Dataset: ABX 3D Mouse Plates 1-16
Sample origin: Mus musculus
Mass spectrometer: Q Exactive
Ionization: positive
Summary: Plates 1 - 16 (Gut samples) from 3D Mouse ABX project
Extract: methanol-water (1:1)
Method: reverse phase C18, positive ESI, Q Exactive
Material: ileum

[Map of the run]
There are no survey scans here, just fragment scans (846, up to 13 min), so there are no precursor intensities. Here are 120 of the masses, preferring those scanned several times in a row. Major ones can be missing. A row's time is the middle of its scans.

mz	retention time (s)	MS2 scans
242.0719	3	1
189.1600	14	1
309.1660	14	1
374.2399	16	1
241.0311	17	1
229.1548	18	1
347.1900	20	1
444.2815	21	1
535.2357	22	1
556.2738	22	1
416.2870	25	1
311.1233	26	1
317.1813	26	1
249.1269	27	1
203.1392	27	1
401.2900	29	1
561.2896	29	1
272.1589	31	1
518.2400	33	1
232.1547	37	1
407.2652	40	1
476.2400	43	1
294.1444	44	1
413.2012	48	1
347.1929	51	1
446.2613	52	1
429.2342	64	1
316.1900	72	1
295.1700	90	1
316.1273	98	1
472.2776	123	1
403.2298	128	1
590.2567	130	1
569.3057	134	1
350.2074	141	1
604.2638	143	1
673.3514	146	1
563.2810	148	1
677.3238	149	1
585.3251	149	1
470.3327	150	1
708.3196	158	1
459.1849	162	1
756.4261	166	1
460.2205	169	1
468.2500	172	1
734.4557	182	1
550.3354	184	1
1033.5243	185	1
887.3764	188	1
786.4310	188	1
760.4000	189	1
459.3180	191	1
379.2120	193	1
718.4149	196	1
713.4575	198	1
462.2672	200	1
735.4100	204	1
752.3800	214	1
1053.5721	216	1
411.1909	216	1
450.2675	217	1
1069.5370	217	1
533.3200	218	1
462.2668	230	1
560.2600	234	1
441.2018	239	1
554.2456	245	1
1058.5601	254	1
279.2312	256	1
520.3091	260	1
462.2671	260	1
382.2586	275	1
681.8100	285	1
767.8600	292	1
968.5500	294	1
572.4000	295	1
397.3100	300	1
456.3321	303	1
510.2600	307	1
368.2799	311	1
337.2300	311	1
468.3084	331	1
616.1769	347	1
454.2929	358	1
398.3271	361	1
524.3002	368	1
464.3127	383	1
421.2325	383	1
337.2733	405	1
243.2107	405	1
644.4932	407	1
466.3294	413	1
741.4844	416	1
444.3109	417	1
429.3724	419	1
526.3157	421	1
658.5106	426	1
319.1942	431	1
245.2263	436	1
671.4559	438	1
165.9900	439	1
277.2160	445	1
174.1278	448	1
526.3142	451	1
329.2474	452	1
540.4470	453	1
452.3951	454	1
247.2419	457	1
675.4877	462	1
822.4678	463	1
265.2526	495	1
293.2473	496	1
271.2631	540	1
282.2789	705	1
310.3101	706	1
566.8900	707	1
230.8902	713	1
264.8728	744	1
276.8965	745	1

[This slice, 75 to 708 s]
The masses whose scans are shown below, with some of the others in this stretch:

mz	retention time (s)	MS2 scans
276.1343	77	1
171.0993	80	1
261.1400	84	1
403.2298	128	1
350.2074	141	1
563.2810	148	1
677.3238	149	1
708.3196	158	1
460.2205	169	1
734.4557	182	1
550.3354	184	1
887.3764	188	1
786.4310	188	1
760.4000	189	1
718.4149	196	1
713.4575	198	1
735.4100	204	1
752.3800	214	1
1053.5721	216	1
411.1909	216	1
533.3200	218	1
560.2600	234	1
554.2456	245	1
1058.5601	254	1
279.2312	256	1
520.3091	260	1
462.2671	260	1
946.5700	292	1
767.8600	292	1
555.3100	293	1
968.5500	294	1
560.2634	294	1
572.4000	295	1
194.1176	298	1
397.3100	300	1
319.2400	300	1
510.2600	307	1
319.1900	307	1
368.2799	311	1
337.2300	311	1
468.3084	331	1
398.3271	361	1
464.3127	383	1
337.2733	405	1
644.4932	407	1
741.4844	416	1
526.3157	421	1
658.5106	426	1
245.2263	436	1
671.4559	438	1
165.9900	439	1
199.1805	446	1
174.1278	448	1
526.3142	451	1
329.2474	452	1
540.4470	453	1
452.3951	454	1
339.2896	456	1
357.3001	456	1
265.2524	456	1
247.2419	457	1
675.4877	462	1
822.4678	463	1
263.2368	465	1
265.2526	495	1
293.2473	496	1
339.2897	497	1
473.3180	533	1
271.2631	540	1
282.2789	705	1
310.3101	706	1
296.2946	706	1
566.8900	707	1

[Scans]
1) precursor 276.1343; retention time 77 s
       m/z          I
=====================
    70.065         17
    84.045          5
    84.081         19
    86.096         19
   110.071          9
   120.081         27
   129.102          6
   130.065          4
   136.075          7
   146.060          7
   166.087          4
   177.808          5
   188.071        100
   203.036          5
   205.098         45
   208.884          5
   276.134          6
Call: Tentatively Alanyl-tryptophan, CC(N)C(=O)NC(Cc1c[nH]c2ccccc12)C(=O)O or a related isomer (C14H17N3O3, [M+H]+).
Fragment ions:
- 276.134 C14H18N3O3+ (precursor)
- 205.098 C11H13N2O2+ (C3H5NO lost)
- 188.071 C11H10NO2+ (C3H8N2O lost)
- 146.060 C9H8NO+ (C5H10N2O2 lost)
- 136.075 C8H10NO+ (C6H8N2O2 lost)
- 130.065 C9H8N+ (C5H10N2O3 lost)
- 120.081 C8H10N+ (C6H8N2O3 lost)
- 110.071 C5H8N3+ (C9H10O3 lost)
- 86.096 C5H12N+ (C9H6N2O3 lost)
- 84.081 C5H10N+ (C9H8N2O3 lost)
- 84.045 C4H6NO+ (C10H12N2O2 lost)
- 70.065 C4H8N+

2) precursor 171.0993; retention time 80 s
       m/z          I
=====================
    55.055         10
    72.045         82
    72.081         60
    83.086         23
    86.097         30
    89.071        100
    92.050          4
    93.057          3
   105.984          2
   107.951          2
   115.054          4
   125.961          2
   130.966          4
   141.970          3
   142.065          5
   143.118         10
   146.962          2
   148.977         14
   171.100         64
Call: No confident match or formula.

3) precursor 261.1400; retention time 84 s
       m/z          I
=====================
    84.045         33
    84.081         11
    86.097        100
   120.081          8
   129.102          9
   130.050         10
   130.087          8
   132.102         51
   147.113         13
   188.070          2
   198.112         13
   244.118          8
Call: By mass alone: 147.113 C6H15N2O2+, 132.102 C6H14NO2+, 130.087 C6H12NO2+, 86.097 C5H12N+, 84.081 C5H10N+, 84.045 C4H6NO+. Commonly read as 86.097 (leucine or isoleucine immonium), 84.045 (glutamate or glutamine fragment), though other structures fit.

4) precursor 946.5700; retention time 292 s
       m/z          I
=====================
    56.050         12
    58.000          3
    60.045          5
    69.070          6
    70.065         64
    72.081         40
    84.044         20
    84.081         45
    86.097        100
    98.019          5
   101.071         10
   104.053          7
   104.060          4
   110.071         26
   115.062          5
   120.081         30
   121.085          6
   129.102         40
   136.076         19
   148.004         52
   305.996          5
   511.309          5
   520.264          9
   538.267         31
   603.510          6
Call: By mass alone: 136.076 C8H10NO+, 120.081 C8H10N+, 110.071 C5H8N3+, 101.071 C4H9N2O+, 86.097 C5H12N+, 84.081 C5H10N+, 84.044 C4H6NO+, 72.081 C4H10N+, 70.065 C4H8N+, 69.070 C5H9+, 60.045 C2H6NO+, 56.050 C3H6N+. Commonly read as 136.076 (tyrosine immonium), 120.081 (phenylalanine immonium), 110.071 (histidine immonium), though other structures fit.

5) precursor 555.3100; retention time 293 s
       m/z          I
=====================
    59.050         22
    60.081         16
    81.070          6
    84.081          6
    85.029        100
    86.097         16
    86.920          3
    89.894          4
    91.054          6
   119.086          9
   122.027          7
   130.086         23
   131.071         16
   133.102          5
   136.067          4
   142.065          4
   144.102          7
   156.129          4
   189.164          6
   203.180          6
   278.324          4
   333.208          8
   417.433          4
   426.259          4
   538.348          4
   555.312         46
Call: By mass alone: 144.102 C7H14NO2+, 133.102 C10H13+, 131.071 C6H11O3+, 130.086 C6H12NO2+, 119.086 C9H11+, 91.054 C7H7+, 86.097 C5H12N+, 85.029 C4H5O2+, 84.081 C5H10N+, 81.070 C6H9+, 60.081 C3H10N+, 59.050 C3H7O+. Commonly read as 86.097 (leucine or isoleucine immonium), 85.029 (the acylcarnitine marker), though other structures fit. Candidate ion formulas, none certain: C28H47N2O7S+, score 0.50.

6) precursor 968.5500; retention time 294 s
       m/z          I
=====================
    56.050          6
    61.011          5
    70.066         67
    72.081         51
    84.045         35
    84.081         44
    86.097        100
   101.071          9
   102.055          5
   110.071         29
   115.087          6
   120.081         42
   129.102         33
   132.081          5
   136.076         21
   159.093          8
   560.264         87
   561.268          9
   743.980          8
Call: By mass alone: 136.076 C8H10NO+, 132.081 C9H10N+, 120.081 C8H10N+, 115.087 C5H11N2O+, 110.071 C5H8N3+, 102.055 C4H8NO2+, 101.071 C4H9N2O+, 86.097 C5H12N+, 84.081 C5H10N+, 84.045 C4H6NO+, 72.081 C4H10N+, 70.066 C4H8N+, 56.050 C3H6N+. Commonly read as 136.076 (tyrosine immonium), 120.081 (phenylalanine immonium), 110.071 (histidine immonium), though other structures fit.

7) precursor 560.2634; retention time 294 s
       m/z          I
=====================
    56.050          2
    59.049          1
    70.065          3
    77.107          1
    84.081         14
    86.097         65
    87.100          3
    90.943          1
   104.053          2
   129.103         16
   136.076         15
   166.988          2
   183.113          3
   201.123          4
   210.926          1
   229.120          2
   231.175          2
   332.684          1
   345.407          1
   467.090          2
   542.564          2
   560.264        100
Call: By mass alone: 136.076 C8H10NO+, 86.097 C5H12N+, 84.081 C5H10N+. Commonly read as 136.076 (tyrosine immonium), 86.097 (leucine or isoleucine immonium), 84.081 (lysine or pipecolate immonium), though other structures fit.

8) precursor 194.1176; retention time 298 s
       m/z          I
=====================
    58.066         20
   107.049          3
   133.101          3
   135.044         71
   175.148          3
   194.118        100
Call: [M]+ of C11H16NO2; best candidate, uncertain: (4-carboxyphenyl)methyl-trimethylazanium, C[N+](C)(C)Cc1ccc(C(=O)O)cc1.
Possible structures for C11H16NO2 [M]+ (probability):
- (4-carboxyphenyl)methyl-trimethylazanium, C[N+](C)(C)Cc1ccc(C(=O)O)cc1: 57%
- (3-carboxyphenyl)methyl-trimethylazanium, C[N+](C)(C)Cc1cccc(C(=O)O)c1: 6%
- not listed: 37%
Fragment ions:
- 194.118 C11H16NO2+ (precursor)
- 135.044 C8H7O2+ (C3H9N lost)
- 107.049 C7H7O+ (C4H9NO lost)
- 58.066 C3H8N+ (C8H8O2 lost)

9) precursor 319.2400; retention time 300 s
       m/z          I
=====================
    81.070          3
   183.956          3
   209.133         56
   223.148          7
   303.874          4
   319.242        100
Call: Tentative composition C24H31+.
Fragment ions:
- 319.242 C24H31+ (precursor)
- 223.148 C17H19+ (C7H12 lost)
- 209.133 C16H17+ (C8H14 lost)
- 81.070 C6H9+

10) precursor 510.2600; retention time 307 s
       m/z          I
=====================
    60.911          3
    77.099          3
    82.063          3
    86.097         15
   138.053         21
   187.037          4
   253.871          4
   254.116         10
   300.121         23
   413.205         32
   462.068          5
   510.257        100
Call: Likely formula C26H37N3O6 ([M+Na]+, ion C26H37N3NaO6+).
Fragment ions:
- 510.257 C26H37N3NaO6+ (precursor)
- 413.205 C21H30N2NaO5+ (C5H7NO lost)
- 300.121 C15H19NNaO4+
- 254.116 C14H17NNaO2+
- 187.037 C9H8NaO3+
- 138.053 C5H9NNaO2+
- 86.097 C5H12N+
- 82.063 C3H9NNa+

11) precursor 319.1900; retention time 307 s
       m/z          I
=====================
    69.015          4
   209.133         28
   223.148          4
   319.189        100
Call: Tentative composition C19H27O4+.
Fragment ions:
- 319.189 C19H27O4+ (precursor)
- 223.148 C17H19+
- 209.133 C16H17+

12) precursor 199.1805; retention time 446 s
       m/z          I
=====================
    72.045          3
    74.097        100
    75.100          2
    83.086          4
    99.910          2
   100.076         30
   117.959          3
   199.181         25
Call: Likely formula C11H22N2O ([M+H]+, ion C11H23N2O+). Class: Organic carbonic acids and derivatives.
Possible structures for C11H22N2O [M+H]+ (probability):
- 3-cyclohexyl-1,1-diethylurea, CCN(CC)C(=O)NC1CCCCC1: 20%
- not listed: 80%
Fragment ions:
- 199.181 C11H23N2O+ (precursor)
- 100.076 C5H10NO+ (C6H13N lost)
- 74.097 C4H12N+ (C7H11NO lost)

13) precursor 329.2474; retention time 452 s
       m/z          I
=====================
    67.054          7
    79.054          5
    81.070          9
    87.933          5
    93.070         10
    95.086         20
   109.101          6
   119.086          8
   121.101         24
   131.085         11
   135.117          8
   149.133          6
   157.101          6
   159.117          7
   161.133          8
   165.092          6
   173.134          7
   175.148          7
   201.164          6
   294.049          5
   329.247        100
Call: Composition C22H33O2+; not identified further.
Fragment ions:
- 329.247 C22H33O2+ (precursor)
- 201.164 C15H21+ (C7H12O2 lost)
- 175.148 C13H19+ (C9H14O2 lost)
- 161.133 C12H17+ (C10H16O2 lost)
- 159.117 C12H15+ (C10H18O2 lost)
- 157.101 C12H13+ (C10H20O2 lost)
- 149.133 C11H17+ (C11H16O2 lost)
- 135.117 C10H15+ (C12H18O2 lost)
- 131.085 C10H11+ (C12H22O2 lost)
- 121.101 C9H13+
- 119.086 C9H11+
- 109.101 C8H13+
- 95.086 C7H11+
- 93.070 C7H9+
- 81.070 C6H9+
- 79.054 C6H7+
- 67.054 C5H7+

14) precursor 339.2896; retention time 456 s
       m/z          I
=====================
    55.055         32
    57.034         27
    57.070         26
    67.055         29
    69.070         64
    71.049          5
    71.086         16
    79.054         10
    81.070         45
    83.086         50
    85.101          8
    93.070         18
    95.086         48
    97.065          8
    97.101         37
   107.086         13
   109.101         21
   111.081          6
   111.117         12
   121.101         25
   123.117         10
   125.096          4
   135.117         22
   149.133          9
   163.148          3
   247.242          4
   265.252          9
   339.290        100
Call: Composition C21H39O3+; not identified further.
Fragment ions:
- 339.290 C21H39O3+ (precursor)
- 265.252 C18H33O+ (C3H6O2 lost)
- 247.242 C18H31+ (C3H8O3 lost)
- 163.148 C12H19+ (C9H20O3 lost)
- 149.133 C11H17+ (C10H22O3 lost)
- 135.117 C10H15+
- 125.096 C8H13O+
- 123.117 C9H15+
- 121.101 C9H13+
- 111.117 C8H15+
- 111.081 C7H11O+
- 109.101 C8H13+
- 107.086 C8H11+
- 97.101 C7H13+
- 97.065 C6H9O+
- 95.086 C7H11+
- 93.070 C7H9+
- 85.101 C6H13+
- 83.086 C6H11+
- 81.070 C6H9+
- 79.054 C6H7+
- 71.086 C5H11+
- 71.049 C4H7O+
- 69.070 C5H9+
- 67.055 C5H7+
- 57.070 C4H9+
- 57.034 C3H5O+
- 55.055 C4H7+

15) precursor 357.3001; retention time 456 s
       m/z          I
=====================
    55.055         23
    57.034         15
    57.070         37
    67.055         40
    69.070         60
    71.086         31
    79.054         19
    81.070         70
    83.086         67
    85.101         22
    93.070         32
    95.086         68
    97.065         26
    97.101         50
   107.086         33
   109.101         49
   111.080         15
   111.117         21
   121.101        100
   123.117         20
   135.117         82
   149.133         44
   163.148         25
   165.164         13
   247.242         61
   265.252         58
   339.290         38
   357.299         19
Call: Tentatively the lipid MG 18:1 (C21H40O4, [M+H]+).
Fragment ions:
- 357.299 C21H41O4+ (precursor)
- 339.290 C21H39O3+ (H2O lost)
- 265.252 C18H33O+ (C3H8O3 lost)
- 247.242 C18H31+
- 165.164 C12H21+ (C9H20O4 lost)
- 163.148 C12H19+
- 149.133 C11H17+
- 135.117 C10H15+
- 123.117 C9H15+
- 121.101 C9H13+
- 111.117 C8H15+
- 111.080 C7H11O+
- 109.101 C8H13+
- 107.086 C8H11+
- 97.101 C7H13+
- 97.065 C6H9O+
- 95.086 C7H11+
- 93.070 C7H9+
- 85.101 C6H13+
- 83.086 C6H11+
- 81.070 C6H9+
- 79.054 C6H7+
- 71.086 C5H11+
- 69.070 C5H9+
- 67.055 C5H7+
- 57.070 C4H9+
- 57.034 C3H5O+
- 55.055 C4H7+

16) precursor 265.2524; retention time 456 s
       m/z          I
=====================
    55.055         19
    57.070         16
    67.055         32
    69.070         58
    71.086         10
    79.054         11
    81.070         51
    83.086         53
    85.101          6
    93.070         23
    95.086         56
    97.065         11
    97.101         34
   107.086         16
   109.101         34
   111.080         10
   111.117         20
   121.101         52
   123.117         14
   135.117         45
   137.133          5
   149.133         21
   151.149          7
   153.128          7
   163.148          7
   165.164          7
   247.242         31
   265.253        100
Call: Composition C18H33O+; not identified further.
Fragment ions:
- 265.253 C18H33O+ (precursor)
- 247.242 C18H31+ (H2O lost)
- 165.164 C12H21+ (C6H12O lost)
- 163.148 C12H19+ (C6H14O lost)
- 153.128 C10H17O+ (C8H16 lost)
- 151.149 C11H19+ (C7H14O lost)
- 149.133 C11H17+ (C7H16O lost)
- 137.133 C10H17+ (C8H16O lost)
- 135.117 C10H15+ (C8H18O lost)
- 123.117 C9H15+ (C9H18O lost)
- 121.101 C9H13+ (C9H20O lost)
- 111.117 C8H15+ (C10H18O lost)
- 111.080 C7H11O+ (C11H22 lost)
- 109.101 C8H13+ (C10H20O lost)
- 107.086 C8H11+ (C10H22O lost)
- 97.101 C7H13+ (C11H20O lost)
- 97.065 C6H9O+ (C12H24 lost)
- 95.086 C7H11+ (C11H22O lost)
- 93.070 C7H9+ (C11H24O lost)
- 85.101 C6H13+ (C12H20O lost)
- 83.086 C6H11+ (C12H22O lost)
- 81.070 C6H9+ (C12H24O lost)
- 79.054 C6H7+ (C12H26O lost)
- 71.086 C5H11+ (C13H22O lost)
- 69.070 C5H9+ (C13H24O lost)
- 67.055 C5H7+ (C13H26O lost)
- 57.070 C4H9+
- 55.055 C4H7+

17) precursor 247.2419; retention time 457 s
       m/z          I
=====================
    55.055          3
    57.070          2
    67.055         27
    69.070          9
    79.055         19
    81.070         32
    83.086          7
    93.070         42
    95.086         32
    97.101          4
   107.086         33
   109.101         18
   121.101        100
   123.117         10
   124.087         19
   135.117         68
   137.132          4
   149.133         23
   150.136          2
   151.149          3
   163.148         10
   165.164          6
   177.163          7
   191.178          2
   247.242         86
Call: Composition C18H31+; not identified further.
Fragment ions:
- 247.242 C18H31+ (precursor)
- 177.163 C13H21+ (C5H10 lost)
- 165.164 C12H21+ (C6H10 lost)
- 163.148 C12H19+ (C6H12 lost)
- 149.133 C11H17+ (C7H14 lost)
- 135.117 C10H15+ (C8H16 lost)
- 123.117 C9H15+ (C9H16 lost)
- 121.101 C9H13+ (C9H18 lost)
- 109.101 C8H13+ (C10H18 lost)
- 107.086 C8H11+ (C10H20 lost)
- 95.086 C7H11+ (C11H20 lost)
- 93.070 C7H9+ (C11H22 lost)
- 83.086 C6H11+ (C12H20 lost)
- 81.070 C6H9+ (C12H22 lost)
- 79.055 C6H7+ (C12H24 lost)
- 69.070 C5H9+ (C13H22 lost)
- 67.055 C5H7+ (C13H24 lost)

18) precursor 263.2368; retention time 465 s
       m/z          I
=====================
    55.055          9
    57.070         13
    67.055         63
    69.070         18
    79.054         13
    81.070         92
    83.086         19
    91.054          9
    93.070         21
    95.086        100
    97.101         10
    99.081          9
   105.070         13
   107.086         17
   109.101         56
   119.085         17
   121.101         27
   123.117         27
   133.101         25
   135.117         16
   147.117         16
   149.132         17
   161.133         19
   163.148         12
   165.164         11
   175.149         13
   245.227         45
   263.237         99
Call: Composition C18H31O+; not identified further.
Fragment ions:
- 263.237 C18H31O+ (precursor)
- 245.227 C18H29+ (H2O lost)
- 175.149 C13H19+ (C5H12O lost)
- 165.164 C12H21+ (C6H10O lost)
- 163.148 C12H19+ (C6H12O lost)
- 161.133 C12H17+ (C6H14O lost)
- 149.132 C11H17+ (C7H14O lost)
- 147.117 C11H15+ (C7H16O lost)
- 135.117 C10H15+ (C8H16O lost)
- 133.101 C10H13+ (C8H18O lost)
- 123.117 C9H15+ (C9H16O lost)
- 121.101 C9H13+ (C9H18O lost)
- 119.085 C9H11+ (C9H20O lost)
- 109.101 C8H13+ (C10H18O lost)
- 107.086 C8H11+ (C10H20O lost)
- 105.070 C8H9+ (C10H22O lost)
- 99.081 C6H11O+ (C12H20 lost)
- 97.101 C7H13+ (C11H18O lost)
- 95.086 C7H11+ (C11H20O lost)
- 93.070 C7H9+ (C11H22O lost)
- 91.054 C7H7+ (C11H24O lost)
- 83.086 C6H11+ (C12H20O lost)
- 81.070 C6H9+ (C12H22O lost)
- 79.054 C6H7+ (C12H24O lost)
- 69.070 C5H9+ (C13H22O lost)
- 67.055 C5H7+ (C13H24O lost)
- 57.070 C4H9+
- 55.055 C4H7+

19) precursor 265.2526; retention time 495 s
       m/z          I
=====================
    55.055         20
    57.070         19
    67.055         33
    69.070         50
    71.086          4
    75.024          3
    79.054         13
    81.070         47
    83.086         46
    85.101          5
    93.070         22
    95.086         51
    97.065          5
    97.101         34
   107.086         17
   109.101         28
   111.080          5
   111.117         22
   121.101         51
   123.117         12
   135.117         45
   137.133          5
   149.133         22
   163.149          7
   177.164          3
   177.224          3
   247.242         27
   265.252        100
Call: Lipid FA 18:1 (C18H34O2, [M+H-H2O]+), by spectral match. The chain is known only by its carbons and double bonds.
Fragment ions:
- 265.252 C18H33O+ (precursor)
- 247.242 C18H31+ (H2O lost)
- 177.164 C13H21+ (C5H12O lost)
- 163.149 C12H19+ (C6H14O lost)
- 149.133 C11H17+ (C7H16O lost)
- 137.133 C10H17+ (C8H16O lost)
- 135.117 C10H15+ (C8H18O lost)
- 123.117 C9H15+ (C9H18O lost)
- 121.101 C9H13+ (C9H20O lost)
- 111.117 C8H15+ (C10H18O lost)
- 111.080 C7H11O+ (C11H22 lost)
- 109.101 C8H13+ (C10H20O lost)
- 107.086 C8H11+ (C10H22O lost)
- 97.101 C7H13+ (C11H20O lost)
- 97.065 C6H9O+ (C12H24 lost)
- 95.086 C7H11+ (C11H22O lost)
- 93.070 C7H9+ (C11H24O lost)
- 85.101 C6H13+ (C12H20O lost)
- 83.086 C6H11+ (C12H22O lost)
- 81.070 C6H9+ (C12H24O lost)
- 79.054 C6H7+ (C12H26O lost)
- 71.086 C5H11+ (C13H22O lost)
- 69.070 C5H9+ (C13H24O lost)
- 67.055 C5H7+ (C13H26O lost)
- 57.070 C4H9+
- 55.055 C4H7+

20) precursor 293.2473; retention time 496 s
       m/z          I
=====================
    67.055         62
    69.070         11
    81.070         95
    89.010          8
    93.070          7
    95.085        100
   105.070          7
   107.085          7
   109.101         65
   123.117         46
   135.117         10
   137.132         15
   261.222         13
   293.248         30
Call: Composition C19H33O2+; not identified further.
Fragment ions:
- 293.248 C19H33O2+ (precursor)
- 261.222 C18H29O+ (CH4O lost)
- 137.132 C10H17+ (C9H16O2 lost)
- 135.117 C10H15+ (C9H18O2 lost)
- 123.117 C9H15+ (C10H18O2 lost)
- 109.101 C8H13+ (C11H20O2 lost)
- 107.085 C8H11+ (C11H22O2 lost)
- 105.070 C8H9+ (C11H24O2 lost)
- 95.085 C7H11+ (C12H22O2 lost)
- 93.070 C7H9+
- 81.070 C6H9+
- 69.070 C5H9+
- 67.055 C5H7+

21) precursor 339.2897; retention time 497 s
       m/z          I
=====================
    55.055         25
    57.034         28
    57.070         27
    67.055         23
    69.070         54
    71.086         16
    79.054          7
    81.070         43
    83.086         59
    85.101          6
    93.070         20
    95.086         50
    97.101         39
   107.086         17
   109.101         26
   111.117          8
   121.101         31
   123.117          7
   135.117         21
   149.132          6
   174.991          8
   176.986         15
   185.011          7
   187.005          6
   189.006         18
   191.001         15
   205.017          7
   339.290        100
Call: Likely formula C21H40O4 ([M+H-H2O]+, ion C21H39O3+). Class: Glycerolipids.
Fragment ions:
- 339.290 C21H39O3+ (precursor)
- 149.132 C11H17+ (C10H22O3 lost)
- 135.117 C10H15+
- 123.117 C9H15+
- 121.101 C9H13+
- 111.117 C8H15+
- 109.101 C8H13+
- 107.086 C8H11+
- 97.101 C7H13+
- 95.086 C7H11+
- 93.070 C7H9+
- 85.101 C6H13+
- 83.086 C6H11+
- 81.070 C6H9+
- 79.054 C6H7+
- 71.086 C5H11+
- 69.070 C5H9+
- 67.055 C5H7+
- 57.070 C4H9+
- 57.034 C3H5O+
- 55.055 C4H7+

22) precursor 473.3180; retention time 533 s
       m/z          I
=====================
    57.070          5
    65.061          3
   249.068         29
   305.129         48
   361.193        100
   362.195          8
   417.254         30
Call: Likely formula C29H45O3P ([M+H]+, ion C29H46O3P+).
Possible structures for C29H45O3P [M+H]+ (probability):
- CC(C)(C)c1ccc(OP(C)(=O)Oc2ccc(C(C)(C)C)cc2C(C)(C)C)c(C(C)(C)C)c1: 25%
- bis(2,4-ditert-butylphenyl) methyl phosphite, COP(Oc1ccc(C(C)(C)C)cc1C(C)(C)C)Oc1ccc(C(C)(C)C)cc1C(C)(C)C: 14%
- Cc1cc(C(C)(C)C)c(OP(O)Oc2ccc(C(C)(C)C)cc2C(C)(C)C)c(C(C)(C)C)c1: 11%
- not listed: 50%
Fragment ions:
- 417.254 C25H38O3P+ (C4H8 lost)
- 361.193 C21H30O3P+ (C8H16 lost)
- 305.129 C17H22O3P+ (C12H24 lost)
- 249.068 C13H14O3P+
- 57.070 C4H9+

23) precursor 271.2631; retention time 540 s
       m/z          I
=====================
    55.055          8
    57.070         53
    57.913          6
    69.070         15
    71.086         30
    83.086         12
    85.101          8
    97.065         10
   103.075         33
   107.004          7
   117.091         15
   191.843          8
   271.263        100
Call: Likely formula C17H34O2 ([M+H]+, ion C17H35O2+). Class: Fatty Acyls.
Fragment ions:
- 271.263 C17H35O2+ (precursor)
- 117.091 C6H13O2+ (C11H22 lost)
- 103.075 C5H11O2+ (C12H24 lost)
- 97.065 C6H9O+
- 85.101 C6H13+ (C11H22O2 lost)
- 83.086 C6H11+ (C11H24O2 lost)
- 71.086 C5H11+
- 69.070 C5H9+
- 57.070 C4H9+
- 55.055 C4H7+

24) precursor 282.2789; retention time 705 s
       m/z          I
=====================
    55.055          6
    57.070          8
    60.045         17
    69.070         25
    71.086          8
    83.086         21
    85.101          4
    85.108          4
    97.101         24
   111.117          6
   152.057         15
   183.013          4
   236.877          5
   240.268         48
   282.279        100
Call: Composition C18H36NO+; not identified further.
Possible structures (probability):
- N-[(E)-hexadec-2-enyl]acetamide, CCCCCCCCCCCCCC=CCNC(C)=O as [M+H]+: 44%
- N-[(2S,3R)-3-hydroxyhexadecan-2-yl]acetamide, CCCCCCCCCCCCCC(O)C(C)NC(C)=O as [M+H-H2O]+: 8%
- not listed: 48%
Fragment ions:
- 282.279 C18H36NO+ (precursor)
- 240.268 C16H34N+ (C2H2O lost)
- 111.117 C8H15+ (C10H21NO lost)
- 97.101 C7H13+ (C11H23NO lost)
- 85.101 C6H13+ (C12H23NO lost)
- 83.086 C6H11+ (C12H25NO lost)
- 71.086 C5H11+
- 69.070 C5H9+
- 60.045 C2H6NO+
- 57.070 C4H9+
- 55.055 C4H7+

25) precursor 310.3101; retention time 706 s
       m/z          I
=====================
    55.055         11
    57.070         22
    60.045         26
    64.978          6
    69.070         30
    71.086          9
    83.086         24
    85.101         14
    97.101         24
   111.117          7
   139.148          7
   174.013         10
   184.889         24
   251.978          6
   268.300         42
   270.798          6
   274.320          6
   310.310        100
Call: Composition C20H40NO+; not identified further.
Fragment ions:
- 310.310 C20H40NO+ (precursor)
- 268.300 C18H38N+ (C2H2O lost)
- 139.148 C10H19+ (C10H21NO lost)
- 111.117 C8H15+ (C12H25NO lost)
- 97.101 C7H13+
- 85.101 C6H13+
- 83.086 C6H11+
- 71.086 C5H11+
- 69.070 C5H9+
- 60.045 C2H6NO+
- 57.070 C4H9+
- 55.055 C4H7+

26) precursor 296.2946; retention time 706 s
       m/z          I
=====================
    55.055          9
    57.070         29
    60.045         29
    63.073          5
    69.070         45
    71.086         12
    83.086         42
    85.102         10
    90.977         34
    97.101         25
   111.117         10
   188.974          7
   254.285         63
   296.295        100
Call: Composition C19H38NO+; not identified further.
Fragment ions:
- 296.295 C19H38NO+ (precursor)
- 254.285 C17H36N+ (C2H2O lost)
- 111.117 C8H15+ (C11H23NO lost)
- 97.101 C7H13+ (C12H25NO lost)
- 85.102 C6H13+
- 83.086 C6H11+
- 71.086 C5H11+
- 69.070 C5H9+
- 60.045 C2H6NO+
- 57.070 C4H9+
- 55.055 C4H7+

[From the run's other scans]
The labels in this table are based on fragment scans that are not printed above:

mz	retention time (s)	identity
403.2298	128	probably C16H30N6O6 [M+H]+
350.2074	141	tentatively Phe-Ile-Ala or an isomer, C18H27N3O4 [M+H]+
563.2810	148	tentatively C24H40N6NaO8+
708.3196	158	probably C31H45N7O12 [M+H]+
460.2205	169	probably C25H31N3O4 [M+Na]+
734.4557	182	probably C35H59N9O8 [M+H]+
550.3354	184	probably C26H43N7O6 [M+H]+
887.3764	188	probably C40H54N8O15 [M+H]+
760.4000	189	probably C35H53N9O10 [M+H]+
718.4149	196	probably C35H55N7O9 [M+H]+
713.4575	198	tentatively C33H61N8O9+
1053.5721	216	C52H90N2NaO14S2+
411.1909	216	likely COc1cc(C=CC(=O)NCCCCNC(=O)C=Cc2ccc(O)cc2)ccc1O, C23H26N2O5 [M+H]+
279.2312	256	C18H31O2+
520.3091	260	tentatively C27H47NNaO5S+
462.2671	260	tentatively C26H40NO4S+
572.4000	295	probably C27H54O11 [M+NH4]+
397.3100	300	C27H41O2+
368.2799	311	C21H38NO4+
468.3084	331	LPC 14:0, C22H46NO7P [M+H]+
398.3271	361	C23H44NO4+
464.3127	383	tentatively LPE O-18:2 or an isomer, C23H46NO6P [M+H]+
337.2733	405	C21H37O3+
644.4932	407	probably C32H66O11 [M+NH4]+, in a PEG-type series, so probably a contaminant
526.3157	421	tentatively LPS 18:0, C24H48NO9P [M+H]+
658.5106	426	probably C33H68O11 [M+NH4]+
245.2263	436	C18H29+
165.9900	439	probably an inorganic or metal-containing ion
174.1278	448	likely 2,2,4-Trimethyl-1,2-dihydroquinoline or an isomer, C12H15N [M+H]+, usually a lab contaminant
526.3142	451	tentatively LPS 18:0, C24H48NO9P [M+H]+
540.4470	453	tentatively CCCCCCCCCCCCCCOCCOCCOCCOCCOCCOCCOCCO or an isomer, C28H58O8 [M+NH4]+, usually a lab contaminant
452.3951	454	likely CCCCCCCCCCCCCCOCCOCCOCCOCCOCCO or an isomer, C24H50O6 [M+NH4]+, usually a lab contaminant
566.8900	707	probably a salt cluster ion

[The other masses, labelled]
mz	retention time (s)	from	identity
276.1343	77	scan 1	tentatively Alanyl-tryptophan or an isomer, C14H17N3O3 [M+H]+
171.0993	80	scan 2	unknown
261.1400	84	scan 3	unknown
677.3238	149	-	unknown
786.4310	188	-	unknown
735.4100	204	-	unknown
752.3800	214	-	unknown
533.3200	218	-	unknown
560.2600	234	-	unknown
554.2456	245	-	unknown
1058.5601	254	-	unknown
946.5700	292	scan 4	unknown
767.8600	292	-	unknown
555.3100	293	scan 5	unknown
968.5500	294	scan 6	unknown
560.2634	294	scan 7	unknown
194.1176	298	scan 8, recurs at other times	tentatively (4-carboxyphenyl)methyl-trimethylazanium, C11H16NO2 [M]+, usually a lab contaminant (perhaps background, or a peak's tail)
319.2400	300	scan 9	tentatively C24H31+
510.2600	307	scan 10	probably C26H37N3O6 [M+Na]+
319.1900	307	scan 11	tentatively C19H27O4+
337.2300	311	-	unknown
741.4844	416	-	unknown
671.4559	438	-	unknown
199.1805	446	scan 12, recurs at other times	probably C11H22N2O [M+H]+ (perhaps background, or a peak's tail)
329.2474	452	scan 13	C22H33O2+
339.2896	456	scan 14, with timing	probably [M+H-H2O]+ of the molecule that gives 357.3001 (tentatively MG 18:1)
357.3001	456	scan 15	tentatively MG 18:1, C21H40O4 [M+H]+
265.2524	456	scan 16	C18H33O+
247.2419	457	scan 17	C18H31+
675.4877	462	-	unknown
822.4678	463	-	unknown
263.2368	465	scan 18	C18H31O+
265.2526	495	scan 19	putatively FA 18:1, C18H34O2 [M+H-H2O]+
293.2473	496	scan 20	C19H33O2+
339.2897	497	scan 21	probably C21H40O4 [M+H-H2O]+
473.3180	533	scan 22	probably C29H45O3P [M+H]+
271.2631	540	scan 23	probably C17H34O2 [M+H]+
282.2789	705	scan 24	C18H36NO+
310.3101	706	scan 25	C20H40NO+
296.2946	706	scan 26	C19H38NO+

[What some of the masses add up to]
- At 456 s, 2 masses probably come from one molecule, tentatively MG 18:1 (C21H40O4): 357.3001 [M+H]+ and 339.2896 [M+H-H2O]+.